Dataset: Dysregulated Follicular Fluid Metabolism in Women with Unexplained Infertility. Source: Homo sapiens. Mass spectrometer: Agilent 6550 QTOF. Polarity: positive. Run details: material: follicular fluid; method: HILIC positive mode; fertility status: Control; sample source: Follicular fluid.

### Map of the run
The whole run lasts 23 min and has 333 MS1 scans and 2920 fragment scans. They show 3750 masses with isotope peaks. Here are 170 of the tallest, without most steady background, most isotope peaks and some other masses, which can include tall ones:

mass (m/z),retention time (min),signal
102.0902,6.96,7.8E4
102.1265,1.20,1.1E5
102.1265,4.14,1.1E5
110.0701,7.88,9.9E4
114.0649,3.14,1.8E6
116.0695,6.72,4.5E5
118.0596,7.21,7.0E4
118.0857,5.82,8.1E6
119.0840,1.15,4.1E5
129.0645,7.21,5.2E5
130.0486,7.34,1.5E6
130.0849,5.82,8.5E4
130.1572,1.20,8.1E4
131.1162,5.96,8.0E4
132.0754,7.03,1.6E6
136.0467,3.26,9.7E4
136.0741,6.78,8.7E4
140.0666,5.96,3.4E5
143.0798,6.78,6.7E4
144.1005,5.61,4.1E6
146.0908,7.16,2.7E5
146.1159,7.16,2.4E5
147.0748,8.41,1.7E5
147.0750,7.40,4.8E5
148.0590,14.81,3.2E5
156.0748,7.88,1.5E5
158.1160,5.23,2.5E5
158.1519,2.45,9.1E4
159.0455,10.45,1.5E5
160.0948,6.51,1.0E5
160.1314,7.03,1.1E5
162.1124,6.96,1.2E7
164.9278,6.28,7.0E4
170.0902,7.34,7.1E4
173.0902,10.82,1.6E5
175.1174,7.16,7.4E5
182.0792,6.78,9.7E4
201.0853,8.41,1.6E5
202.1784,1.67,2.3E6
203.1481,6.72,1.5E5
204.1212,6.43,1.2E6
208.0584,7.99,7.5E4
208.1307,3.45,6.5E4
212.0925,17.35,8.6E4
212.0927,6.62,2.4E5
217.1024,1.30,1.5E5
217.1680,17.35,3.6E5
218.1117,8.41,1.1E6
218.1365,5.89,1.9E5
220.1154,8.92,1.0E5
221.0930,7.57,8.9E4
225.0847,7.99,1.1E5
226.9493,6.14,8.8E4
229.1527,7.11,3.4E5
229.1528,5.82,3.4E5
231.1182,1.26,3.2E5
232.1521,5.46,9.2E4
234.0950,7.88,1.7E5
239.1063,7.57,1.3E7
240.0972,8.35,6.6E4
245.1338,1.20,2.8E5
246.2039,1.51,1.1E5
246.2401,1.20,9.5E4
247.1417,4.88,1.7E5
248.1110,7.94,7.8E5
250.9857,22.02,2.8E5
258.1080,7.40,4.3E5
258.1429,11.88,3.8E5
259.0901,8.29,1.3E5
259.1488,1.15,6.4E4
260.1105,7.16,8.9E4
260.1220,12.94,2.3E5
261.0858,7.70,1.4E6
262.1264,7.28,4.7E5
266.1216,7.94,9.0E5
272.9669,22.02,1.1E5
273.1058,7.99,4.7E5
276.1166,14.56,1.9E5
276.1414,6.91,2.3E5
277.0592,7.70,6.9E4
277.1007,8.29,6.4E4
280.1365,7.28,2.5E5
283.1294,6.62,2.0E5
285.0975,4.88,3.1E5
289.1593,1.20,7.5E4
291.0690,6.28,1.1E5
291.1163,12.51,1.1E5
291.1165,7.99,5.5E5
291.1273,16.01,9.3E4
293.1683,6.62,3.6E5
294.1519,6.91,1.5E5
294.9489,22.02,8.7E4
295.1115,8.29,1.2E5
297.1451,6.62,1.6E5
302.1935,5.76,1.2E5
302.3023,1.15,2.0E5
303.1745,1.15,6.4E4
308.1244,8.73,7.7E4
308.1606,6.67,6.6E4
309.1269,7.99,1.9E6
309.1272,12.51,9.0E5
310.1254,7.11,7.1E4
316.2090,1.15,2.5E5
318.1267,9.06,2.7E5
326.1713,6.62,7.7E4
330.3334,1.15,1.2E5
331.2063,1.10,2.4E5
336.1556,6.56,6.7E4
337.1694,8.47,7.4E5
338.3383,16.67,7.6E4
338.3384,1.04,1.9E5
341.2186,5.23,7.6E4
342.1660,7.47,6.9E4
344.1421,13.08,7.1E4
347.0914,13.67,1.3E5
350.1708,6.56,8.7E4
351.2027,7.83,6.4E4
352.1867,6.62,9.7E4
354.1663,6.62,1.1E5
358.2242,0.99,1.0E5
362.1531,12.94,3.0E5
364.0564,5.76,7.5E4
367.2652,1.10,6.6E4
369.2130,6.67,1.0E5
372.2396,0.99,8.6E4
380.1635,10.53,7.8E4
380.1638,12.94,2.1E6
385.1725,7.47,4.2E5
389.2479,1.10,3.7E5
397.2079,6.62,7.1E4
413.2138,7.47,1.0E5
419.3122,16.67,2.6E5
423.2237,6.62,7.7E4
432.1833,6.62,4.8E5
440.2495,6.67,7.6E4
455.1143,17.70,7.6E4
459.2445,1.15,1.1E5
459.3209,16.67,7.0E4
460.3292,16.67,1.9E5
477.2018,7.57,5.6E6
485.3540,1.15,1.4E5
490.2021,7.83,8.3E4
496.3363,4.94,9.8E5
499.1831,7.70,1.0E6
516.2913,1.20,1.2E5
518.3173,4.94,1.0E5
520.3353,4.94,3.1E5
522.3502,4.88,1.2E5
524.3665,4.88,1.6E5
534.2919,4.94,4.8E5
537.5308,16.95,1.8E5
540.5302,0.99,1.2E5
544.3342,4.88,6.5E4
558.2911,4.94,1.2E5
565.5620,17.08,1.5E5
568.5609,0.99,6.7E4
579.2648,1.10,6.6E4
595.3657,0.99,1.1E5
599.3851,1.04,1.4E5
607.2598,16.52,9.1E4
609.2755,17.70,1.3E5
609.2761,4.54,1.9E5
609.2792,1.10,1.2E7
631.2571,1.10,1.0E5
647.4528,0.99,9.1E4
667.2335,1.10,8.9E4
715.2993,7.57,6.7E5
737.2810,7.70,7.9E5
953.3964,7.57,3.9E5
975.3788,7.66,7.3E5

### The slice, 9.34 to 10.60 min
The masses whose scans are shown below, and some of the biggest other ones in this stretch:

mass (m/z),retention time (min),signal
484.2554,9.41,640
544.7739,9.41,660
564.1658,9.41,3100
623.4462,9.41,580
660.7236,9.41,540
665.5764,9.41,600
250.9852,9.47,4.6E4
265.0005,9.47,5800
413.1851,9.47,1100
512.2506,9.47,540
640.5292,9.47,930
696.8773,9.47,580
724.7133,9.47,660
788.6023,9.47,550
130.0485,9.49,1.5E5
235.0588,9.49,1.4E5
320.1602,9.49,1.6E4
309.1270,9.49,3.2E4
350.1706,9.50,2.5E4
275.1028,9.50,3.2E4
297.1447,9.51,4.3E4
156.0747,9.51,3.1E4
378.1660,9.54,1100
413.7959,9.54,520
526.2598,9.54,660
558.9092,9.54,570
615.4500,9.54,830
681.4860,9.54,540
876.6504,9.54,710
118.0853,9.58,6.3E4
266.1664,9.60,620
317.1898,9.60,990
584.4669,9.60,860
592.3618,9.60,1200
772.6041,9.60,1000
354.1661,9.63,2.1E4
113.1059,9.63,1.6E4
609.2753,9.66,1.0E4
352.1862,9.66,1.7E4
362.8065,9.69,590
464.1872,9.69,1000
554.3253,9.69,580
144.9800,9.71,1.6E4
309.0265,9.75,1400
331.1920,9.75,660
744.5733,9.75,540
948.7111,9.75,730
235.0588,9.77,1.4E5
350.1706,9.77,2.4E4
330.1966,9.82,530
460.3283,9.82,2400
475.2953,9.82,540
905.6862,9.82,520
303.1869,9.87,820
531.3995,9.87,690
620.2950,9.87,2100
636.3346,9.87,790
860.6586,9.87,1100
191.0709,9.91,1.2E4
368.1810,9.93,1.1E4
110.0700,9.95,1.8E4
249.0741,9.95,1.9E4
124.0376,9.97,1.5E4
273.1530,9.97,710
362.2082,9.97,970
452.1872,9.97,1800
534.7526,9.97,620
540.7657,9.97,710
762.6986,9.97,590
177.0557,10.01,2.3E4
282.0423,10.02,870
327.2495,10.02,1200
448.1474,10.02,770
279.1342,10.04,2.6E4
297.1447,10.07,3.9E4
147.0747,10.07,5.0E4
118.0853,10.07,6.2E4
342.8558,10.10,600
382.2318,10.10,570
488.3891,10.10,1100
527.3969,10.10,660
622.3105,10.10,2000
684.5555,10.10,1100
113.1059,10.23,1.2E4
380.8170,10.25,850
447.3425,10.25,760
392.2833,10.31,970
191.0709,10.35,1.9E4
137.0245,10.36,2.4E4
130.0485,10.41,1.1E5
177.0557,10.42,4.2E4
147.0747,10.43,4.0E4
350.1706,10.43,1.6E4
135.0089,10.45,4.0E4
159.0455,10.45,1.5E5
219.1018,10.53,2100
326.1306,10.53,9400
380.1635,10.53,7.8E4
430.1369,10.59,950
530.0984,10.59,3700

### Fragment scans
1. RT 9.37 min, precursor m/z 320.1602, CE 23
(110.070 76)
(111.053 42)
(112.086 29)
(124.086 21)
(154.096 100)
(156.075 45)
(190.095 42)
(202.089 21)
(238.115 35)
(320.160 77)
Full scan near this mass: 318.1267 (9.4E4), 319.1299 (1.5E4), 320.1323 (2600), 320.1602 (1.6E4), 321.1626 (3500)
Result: Small ions: 156.075 C6H10N3O2+, 154.096 C7H12N3O+, 124.086 C6H10N3+, 112.086 C5H10N3+, 110.070 C5H8N3+. Commonly read as 110.070 (histidine immonium), though other structures fit.

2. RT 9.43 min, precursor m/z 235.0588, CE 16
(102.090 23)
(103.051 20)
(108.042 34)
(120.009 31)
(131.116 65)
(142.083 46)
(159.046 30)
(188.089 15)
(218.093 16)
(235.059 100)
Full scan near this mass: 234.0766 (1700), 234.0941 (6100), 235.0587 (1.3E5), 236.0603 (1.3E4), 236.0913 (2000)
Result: No annotation.

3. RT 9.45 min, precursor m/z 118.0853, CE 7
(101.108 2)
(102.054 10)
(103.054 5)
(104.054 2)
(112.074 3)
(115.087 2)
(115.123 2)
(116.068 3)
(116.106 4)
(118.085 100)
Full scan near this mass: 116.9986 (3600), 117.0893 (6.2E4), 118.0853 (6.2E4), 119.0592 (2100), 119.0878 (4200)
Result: The ion is C5H12NO2+. A better scan would help confirm this.

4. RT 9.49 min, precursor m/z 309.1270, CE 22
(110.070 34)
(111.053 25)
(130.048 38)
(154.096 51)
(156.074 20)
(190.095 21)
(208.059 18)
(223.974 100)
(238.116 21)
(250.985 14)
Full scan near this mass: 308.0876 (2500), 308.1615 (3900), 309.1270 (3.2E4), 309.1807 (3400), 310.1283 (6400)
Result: Ion formula probably C11H21N2O8+. This spectrum alone may not be enough to confirm it.

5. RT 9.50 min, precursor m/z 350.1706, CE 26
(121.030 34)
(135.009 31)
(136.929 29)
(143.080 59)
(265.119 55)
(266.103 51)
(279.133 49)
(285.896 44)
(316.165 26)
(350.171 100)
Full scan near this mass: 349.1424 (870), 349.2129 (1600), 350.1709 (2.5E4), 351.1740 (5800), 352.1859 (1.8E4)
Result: Small ions: 143.080 C6H11N2O2+.

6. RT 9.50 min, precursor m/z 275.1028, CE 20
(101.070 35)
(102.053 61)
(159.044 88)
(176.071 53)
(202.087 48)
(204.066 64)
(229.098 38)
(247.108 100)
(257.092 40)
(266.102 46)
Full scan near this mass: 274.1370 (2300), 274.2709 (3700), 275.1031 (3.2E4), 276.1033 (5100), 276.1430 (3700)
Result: Mass differences fit H2O to 257.092, CO to 247.108, CH2O2 to 229.098. Small ions: 101.070 C4H9N2O+.

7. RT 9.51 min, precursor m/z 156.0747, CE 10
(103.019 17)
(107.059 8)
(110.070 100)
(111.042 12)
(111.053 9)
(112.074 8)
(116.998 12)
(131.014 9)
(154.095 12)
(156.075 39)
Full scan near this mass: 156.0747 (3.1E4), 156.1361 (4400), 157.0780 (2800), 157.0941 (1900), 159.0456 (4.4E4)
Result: Likely histidine, NC(Cc1c[nH]cn1)C(=O)O (C6H9N3O2, [M+H]+). Likely class: Carboxylic acids and derivatives. A better scan would help confirm this.
Peak formulas, by exact mass:
m/z 156.075 C6H10N3O2+ (precursor)
m/z 111.053 C5H7N2O+
m/z 110.070 C5H8N3+ histidine immonium
Candidates for C6H9N3O2 [M+H]+, with the chance of each:
histidine, NC(Cc1c[nH]cn1)C(=O)O (0.86)
not listed (0.14)

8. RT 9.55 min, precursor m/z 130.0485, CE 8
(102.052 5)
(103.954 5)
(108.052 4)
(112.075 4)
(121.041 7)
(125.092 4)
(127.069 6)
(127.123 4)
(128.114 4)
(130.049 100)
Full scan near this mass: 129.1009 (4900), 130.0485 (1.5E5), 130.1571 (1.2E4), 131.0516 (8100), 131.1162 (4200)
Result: Ion formula probably C5H8NO3+.

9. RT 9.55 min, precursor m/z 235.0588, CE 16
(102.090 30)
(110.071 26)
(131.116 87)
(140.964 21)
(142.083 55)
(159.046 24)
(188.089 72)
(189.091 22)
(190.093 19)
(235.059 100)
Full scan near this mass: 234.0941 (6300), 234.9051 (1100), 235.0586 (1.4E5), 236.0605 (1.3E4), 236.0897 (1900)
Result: Unknown.

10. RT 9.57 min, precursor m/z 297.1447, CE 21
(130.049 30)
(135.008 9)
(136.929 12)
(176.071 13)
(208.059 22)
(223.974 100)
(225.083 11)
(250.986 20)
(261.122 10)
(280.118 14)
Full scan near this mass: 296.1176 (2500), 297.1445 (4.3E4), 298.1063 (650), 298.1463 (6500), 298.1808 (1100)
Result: Mass differences fit NH3 to 280.118. Small ions: 130.049 C5H8NO3+.

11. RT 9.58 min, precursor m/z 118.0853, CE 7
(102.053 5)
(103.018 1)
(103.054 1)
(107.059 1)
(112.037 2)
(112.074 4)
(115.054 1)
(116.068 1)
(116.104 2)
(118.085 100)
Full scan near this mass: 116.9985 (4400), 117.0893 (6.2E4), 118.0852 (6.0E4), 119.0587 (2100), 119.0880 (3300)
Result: The ion is C5H12NO2+. A better scan would help confirm this.

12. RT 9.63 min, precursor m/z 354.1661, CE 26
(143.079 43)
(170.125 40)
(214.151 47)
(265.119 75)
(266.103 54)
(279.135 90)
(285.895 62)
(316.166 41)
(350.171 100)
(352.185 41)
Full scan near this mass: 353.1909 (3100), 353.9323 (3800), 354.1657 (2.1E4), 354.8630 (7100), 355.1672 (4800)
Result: Mass differences fit C2H5NO2 to 279.135.

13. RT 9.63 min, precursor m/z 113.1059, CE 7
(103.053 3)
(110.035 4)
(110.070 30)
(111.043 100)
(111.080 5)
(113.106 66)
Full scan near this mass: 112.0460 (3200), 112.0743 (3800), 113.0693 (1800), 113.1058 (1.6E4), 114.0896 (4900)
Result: The ion is C6H13N2+. May be an in-source fragment. Some main peaks are unassigned, so the spectrum may be mixed.

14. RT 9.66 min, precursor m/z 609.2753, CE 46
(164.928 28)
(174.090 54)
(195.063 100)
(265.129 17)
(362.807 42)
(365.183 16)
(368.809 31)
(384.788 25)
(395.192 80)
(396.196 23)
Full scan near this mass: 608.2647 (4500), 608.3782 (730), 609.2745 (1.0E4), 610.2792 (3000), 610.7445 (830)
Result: Reserpine, COC(=O)C1C2CC3c4[nH]c5cc(OC)ccc5c4CCN3CC2CC(OC(=O)c2cc(OC)c(OC)c(OC)c2)C1OC or a close isomer (C33H40N2O9, [M+H]+).
Peak formulas, by exact mass:
m/z 395.192 C23H27N2O4+
m/z 365.183 C22H25N2O3+
m/z 265.129 C14H19NO4+•
m/z 195.063 C10H11O4+
m/z 174.090 C11H12NO+
Candidates for C33H40N2O9 [M+H]+, with the chance of each:
Reserpine, COC(=O)C1C2CC3c4[nH]c5cc(OC)ccc5c4CCN3CC2CC(OC(=O)c2cc(OC)c(OC)c(OC)c2)C1OC (0.17)
Methoserpidine, COC(=O)C1C2CC3c4[nH]c5ccc(OC)cc5c4CCN3CC2CC(OC(=O)c2cc(OC)c(OC)c(OC)c2)C1OC (0.09)
not listed (0.74)

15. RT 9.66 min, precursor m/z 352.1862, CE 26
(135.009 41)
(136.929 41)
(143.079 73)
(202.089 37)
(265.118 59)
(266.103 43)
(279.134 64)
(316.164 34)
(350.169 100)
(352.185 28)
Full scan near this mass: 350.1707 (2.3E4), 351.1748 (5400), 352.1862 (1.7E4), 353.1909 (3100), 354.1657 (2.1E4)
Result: Mass differences fit 2 H2O to 316.164. Small ions: 143.079 C6H11N2O2+.

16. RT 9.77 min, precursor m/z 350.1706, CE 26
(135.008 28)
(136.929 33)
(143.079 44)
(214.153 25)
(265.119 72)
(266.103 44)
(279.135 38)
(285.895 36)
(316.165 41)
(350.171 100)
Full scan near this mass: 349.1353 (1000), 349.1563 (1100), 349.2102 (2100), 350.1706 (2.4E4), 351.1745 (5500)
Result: Unassigned.

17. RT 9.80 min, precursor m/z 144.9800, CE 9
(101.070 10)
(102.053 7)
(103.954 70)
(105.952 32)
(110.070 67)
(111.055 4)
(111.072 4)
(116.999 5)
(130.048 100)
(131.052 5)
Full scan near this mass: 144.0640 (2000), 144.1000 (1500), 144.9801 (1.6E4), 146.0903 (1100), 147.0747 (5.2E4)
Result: Unknown.

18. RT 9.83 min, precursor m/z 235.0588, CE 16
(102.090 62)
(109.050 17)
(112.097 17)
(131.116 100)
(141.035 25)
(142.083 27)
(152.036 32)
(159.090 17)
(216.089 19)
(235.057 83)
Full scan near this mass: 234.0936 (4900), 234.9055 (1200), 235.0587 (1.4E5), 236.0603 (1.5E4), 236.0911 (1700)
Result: No confident match or formula.

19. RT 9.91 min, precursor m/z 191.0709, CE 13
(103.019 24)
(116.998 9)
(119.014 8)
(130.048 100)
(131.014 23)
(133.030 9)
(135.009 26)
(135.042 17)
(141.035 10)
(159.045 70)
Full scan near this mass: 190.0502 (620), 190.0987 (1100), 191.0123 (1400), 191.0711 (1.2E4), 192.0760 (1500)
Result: Probably not a sample metabolite as such: iron adduct ion, FeC7H19O2+.

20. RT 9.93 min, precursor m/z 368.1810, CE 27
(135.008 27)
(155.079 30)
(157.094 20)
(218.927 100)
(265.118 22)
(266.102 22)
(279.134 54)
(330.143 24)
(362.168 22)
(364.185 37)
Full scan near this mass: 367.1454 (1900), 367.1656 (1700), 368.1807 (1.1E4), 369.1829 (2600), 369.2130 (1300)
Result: No annotation.

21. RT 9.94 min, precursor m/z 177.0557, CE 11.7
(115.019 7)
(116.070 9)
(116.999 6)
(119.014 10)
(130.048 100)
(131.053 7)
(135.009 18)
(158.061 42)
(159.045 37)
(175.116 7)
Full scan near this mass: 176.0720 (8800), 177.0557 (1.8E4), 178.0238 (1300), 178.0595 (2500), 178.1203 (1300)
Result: Probably not a sample metabolite as such: iron adduct ion, FeC6H17O2+.

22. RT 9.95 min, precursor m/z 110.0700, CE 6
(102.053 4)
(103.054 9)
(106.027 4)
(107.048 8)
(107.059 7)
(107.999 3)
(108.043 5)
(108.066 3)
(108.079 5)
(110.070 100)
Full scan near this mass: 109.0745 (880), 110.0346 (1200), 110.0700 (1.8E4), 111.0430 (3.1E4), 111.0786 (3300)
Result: The ion is C5H8N3+. May be an in-source fragment.

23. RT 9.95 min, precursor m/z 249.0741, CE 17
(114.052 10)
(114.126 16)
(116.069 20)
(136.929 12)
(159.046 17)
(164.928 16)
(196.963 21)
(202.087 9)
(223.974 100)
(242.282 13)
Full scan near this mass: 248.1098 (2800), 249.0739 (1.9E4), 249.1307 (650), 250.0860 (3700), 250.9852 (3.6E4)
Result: Small ions: 116.069 C5H10NO2+.

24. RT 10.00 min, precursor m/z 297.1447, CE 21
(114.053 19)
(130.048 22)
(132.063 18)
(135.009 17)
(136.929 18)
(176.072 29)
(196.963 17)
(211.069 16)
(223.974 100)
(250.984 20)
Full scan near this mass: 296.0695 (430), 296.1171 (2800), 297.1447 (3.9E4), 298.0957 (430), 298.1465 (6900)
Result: No confident match or formula.

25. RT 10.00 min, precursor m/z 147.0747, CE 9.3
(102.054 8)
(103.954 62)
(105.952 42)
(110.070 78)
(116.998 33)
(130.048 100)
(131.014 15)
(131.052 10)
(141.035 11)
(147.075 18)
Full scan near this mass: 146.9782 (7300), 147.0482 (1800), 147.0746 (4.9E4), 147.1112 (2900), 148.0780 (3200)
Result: Ion formula probably C5H11N2O3+. Another ion of the same compound would help confirm this.

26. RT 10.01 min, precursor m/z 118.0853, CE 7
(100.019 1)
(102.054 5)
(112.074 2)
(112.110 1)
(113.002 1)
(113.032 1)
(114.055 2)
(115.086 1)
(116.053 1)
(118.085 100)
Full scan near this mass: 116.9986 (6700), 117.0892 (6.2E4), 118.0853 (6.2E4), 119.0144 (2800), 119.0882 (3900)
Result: Ion formula probably C5H12NO2+.

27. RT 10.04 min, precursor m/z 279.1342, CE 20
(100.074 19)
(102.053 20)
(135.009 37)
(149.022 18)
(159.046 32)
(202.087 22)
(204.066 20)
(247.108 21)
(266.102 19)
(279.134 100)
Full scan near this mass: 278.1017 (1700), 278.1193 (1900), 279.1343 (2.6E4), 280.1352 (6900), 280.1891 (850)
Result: Mass differences fit CH4O to 247.108. Small ions: 102.053 C4H8NO2+.

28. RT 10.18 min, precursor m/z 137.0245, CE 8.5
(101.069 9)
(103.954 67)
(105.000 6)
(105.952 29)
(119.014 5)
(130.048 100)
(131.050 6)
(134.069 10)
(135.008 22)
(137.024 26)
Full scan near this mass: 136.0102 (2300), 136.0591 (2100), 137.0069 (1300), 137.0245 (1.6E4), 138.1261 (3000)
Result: Not annotated.

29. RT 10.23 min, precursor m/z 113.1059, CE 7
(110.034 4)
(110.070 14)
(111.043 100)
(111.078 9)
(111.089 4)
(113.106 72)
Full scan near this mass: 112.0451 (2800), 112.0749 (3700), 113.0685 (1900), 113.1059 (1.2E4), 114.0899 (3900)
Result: Ion formula probably C6H13N2+. May be an in-source fragment. Some main peaks are unassigned, so the spectrum may be mixed.

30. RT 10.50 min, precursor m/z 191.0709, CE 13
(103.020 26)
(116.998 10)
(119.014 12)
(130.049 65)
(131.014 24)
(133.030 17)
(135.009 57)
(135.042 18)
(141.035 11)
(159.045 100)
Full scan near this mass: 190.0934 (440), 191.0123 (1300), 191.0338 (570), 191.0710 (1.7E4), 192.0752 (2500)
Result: Probably not a sample metabolite as such: iron adduct ion, FeC7H19O2+.

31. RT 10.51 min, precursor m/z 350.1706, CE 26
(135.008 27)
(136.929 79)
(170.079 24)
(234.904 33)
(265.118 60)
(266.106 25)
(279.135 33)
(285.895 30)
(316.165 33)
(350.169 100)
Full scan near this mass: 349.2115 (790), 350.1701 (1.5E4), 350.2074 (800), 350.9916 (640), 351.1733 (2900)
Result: Not annotated.

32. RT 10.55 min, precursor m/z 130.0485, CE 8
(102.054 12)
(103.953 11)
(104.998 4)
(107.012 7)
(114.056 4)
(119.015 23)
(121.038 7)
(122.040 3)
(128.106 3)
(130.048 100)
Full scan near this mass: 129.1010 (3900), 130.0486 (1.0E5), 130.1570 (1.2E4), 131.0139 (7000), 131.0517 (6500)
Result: Ion formula probably C5H8NO3+.

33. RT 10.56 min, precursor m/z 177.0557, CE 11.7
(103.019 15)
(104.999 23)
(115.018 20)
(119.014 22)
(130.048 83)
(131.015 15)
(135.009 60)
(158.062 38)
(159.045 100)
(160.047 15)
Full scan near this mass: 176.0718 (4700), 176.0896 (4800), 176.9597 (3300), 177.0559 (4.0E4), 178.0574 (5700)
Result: Probably not a sample metabolite as such: iron adduct ion, FeC6H17O2+.

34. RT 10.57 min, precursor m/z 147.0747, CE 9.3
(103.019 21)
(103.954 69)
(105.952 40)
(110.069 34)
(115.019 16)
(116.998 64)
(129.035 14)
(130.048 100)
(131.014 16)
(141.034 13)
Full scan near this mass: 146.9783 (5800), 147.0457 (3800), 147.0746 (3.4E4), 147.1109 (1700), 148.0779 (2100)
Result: Ion formula probably C5H11N2O3+. Another ion of the same compound would help confirm this. Some main peaks are unassigned, so the spectrum may be mixed.

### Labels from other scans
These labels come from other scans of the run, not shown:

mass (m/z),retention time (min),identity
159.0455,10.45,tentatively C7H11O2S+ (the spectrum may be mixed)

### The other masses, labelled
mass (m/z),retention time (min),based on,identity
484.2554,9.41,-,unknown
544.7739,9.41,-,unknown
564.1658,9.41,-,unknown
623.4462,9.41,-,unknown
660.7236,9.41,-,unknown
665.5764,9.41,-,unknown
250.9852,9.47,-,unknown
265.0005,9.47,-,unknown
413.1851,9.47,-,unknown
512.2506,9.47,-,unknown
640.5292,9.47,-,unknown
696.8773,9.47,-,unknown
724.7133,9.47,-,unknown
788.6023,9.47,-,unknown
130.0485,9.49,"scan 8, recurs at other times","tentatively C5H8NO3+ (perhaps background, or a peak's tail)"
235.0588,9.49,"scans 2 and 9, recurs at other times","unknown (perhaps background, or a peak's tail)"
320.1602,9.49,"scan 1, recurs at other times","unknown (perhaps background, or a peak's tail)"
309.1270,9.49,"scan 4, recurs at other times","tentatively C11H21N2O8+ (perhaps background, or a peak's tail)"
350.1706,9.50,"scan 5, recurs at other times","unknown (perhaps background, or a peak's tail)"
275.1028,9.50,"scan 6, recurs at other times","unknown (perhaps background, or a peak's tail)"
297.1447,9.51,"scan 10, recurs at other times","unknown (perhaps background, or a peak's tail)"
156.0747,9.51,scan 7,"likely histidine, C6H9N3O2 [M+H]+"
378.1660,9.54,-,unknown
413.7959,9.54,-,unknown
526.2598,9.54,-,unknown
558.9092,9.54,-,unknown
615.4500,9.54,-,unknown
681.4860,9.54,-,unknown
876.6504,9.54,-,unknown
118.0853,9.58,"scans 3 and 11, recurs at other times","probably C5H12NO2+ (perhaps background, or a peak's tail)"
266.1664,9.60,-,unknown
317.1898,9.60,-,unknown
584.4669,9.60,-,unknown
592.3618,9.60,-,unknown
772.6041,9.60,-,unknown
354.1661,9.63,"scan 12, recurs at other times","unknown (perhaps background, or a peak's tail)"
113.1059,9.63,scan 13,probably C6H13N2+ (the spectrum may be mixed)
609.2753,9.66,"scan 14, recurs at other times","Reserpine or an isomer, C33H40N2O9 [M+H]+, often an added standard (perhaps background, or a peak's tail)"
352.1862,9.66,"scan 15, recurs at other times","unknown (perhaps background, or a peak's tail)"
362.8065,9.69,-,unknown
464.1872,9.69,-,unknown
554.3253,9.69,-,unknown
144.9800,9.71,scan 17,unknown
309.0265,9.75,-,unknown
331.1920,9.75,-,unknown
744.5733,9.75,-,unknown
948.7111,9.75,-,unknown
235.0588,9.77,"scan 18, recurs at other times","unknown (perhaps background, or a peak's tail)"
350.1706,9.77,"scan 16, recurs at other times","unknown (perhaps background, or a peak's tail)"
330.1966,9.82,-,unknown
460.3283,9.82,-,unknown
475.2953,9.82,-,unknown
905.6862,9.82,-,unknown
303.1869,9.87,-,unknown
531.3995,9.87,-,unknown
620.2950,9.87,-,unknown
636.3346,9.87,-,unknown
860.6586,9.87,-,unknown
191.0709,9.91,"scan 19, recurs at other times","probably an iron adduct ion (perhaps background, or a peak's tail)"
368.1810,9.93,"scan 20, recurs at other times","unknown (perhaps background, or a peak's tail)"
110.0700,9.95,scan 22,probably C5H8N3+
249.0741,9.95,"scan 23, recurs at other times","unknown (perhaps background, or a peak's tail)"
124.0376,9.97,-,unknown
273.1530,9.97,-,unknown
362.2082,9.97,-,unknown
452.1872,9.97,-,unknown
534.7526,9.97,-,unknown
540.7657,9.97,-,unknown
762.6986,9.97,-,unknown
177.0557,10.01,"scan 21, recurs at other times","probably an iron adduct ion (perhaps background, or a peak's tail)"
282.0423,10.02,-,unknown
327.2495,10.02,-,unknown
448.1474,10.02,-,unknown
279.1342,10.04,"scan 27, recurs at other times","unknown (perhaps background, or a peak's tail)"
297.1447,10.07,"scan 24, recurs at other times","unknown (perhaps background, or a peak's tail)"
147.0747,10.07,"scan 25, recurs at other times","tentatively C5H11N2O3+ (perhaps background, or a peak's tail)"
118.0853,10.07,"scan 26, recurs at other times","tentatively C5H12NO2+ (perhaps background, or a peak's tail)"
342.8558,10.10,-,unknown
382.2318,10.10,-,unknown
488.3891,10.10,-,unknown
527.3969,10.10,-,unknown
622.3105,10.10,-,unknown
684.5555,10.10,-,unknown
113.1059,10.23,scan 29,tentatively C6H13N2+ (the spectrum may be mixed)
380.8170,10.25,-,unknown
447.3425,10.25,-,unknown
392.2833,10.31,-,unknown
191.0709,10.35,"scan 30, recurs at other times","probably an iron adduct ion (perhaps background, or a peak's tail)"
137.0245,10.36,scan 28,unknown
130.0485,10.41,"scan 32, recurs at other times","tentatively C5H8NO3+ (perhaps background, or a peak's tail)"
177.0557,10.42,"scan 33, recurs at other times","probably an iron adduct ion (perhaps background, or a peak's tail)"
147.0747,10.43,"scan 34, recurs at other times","tentatively C5H11N2O3+ (the spectrum may be mixed) (perhaps background, or a peak's tail)"
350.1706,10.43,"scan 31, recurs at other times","unknown (perhaps background, or a peak's tail)"
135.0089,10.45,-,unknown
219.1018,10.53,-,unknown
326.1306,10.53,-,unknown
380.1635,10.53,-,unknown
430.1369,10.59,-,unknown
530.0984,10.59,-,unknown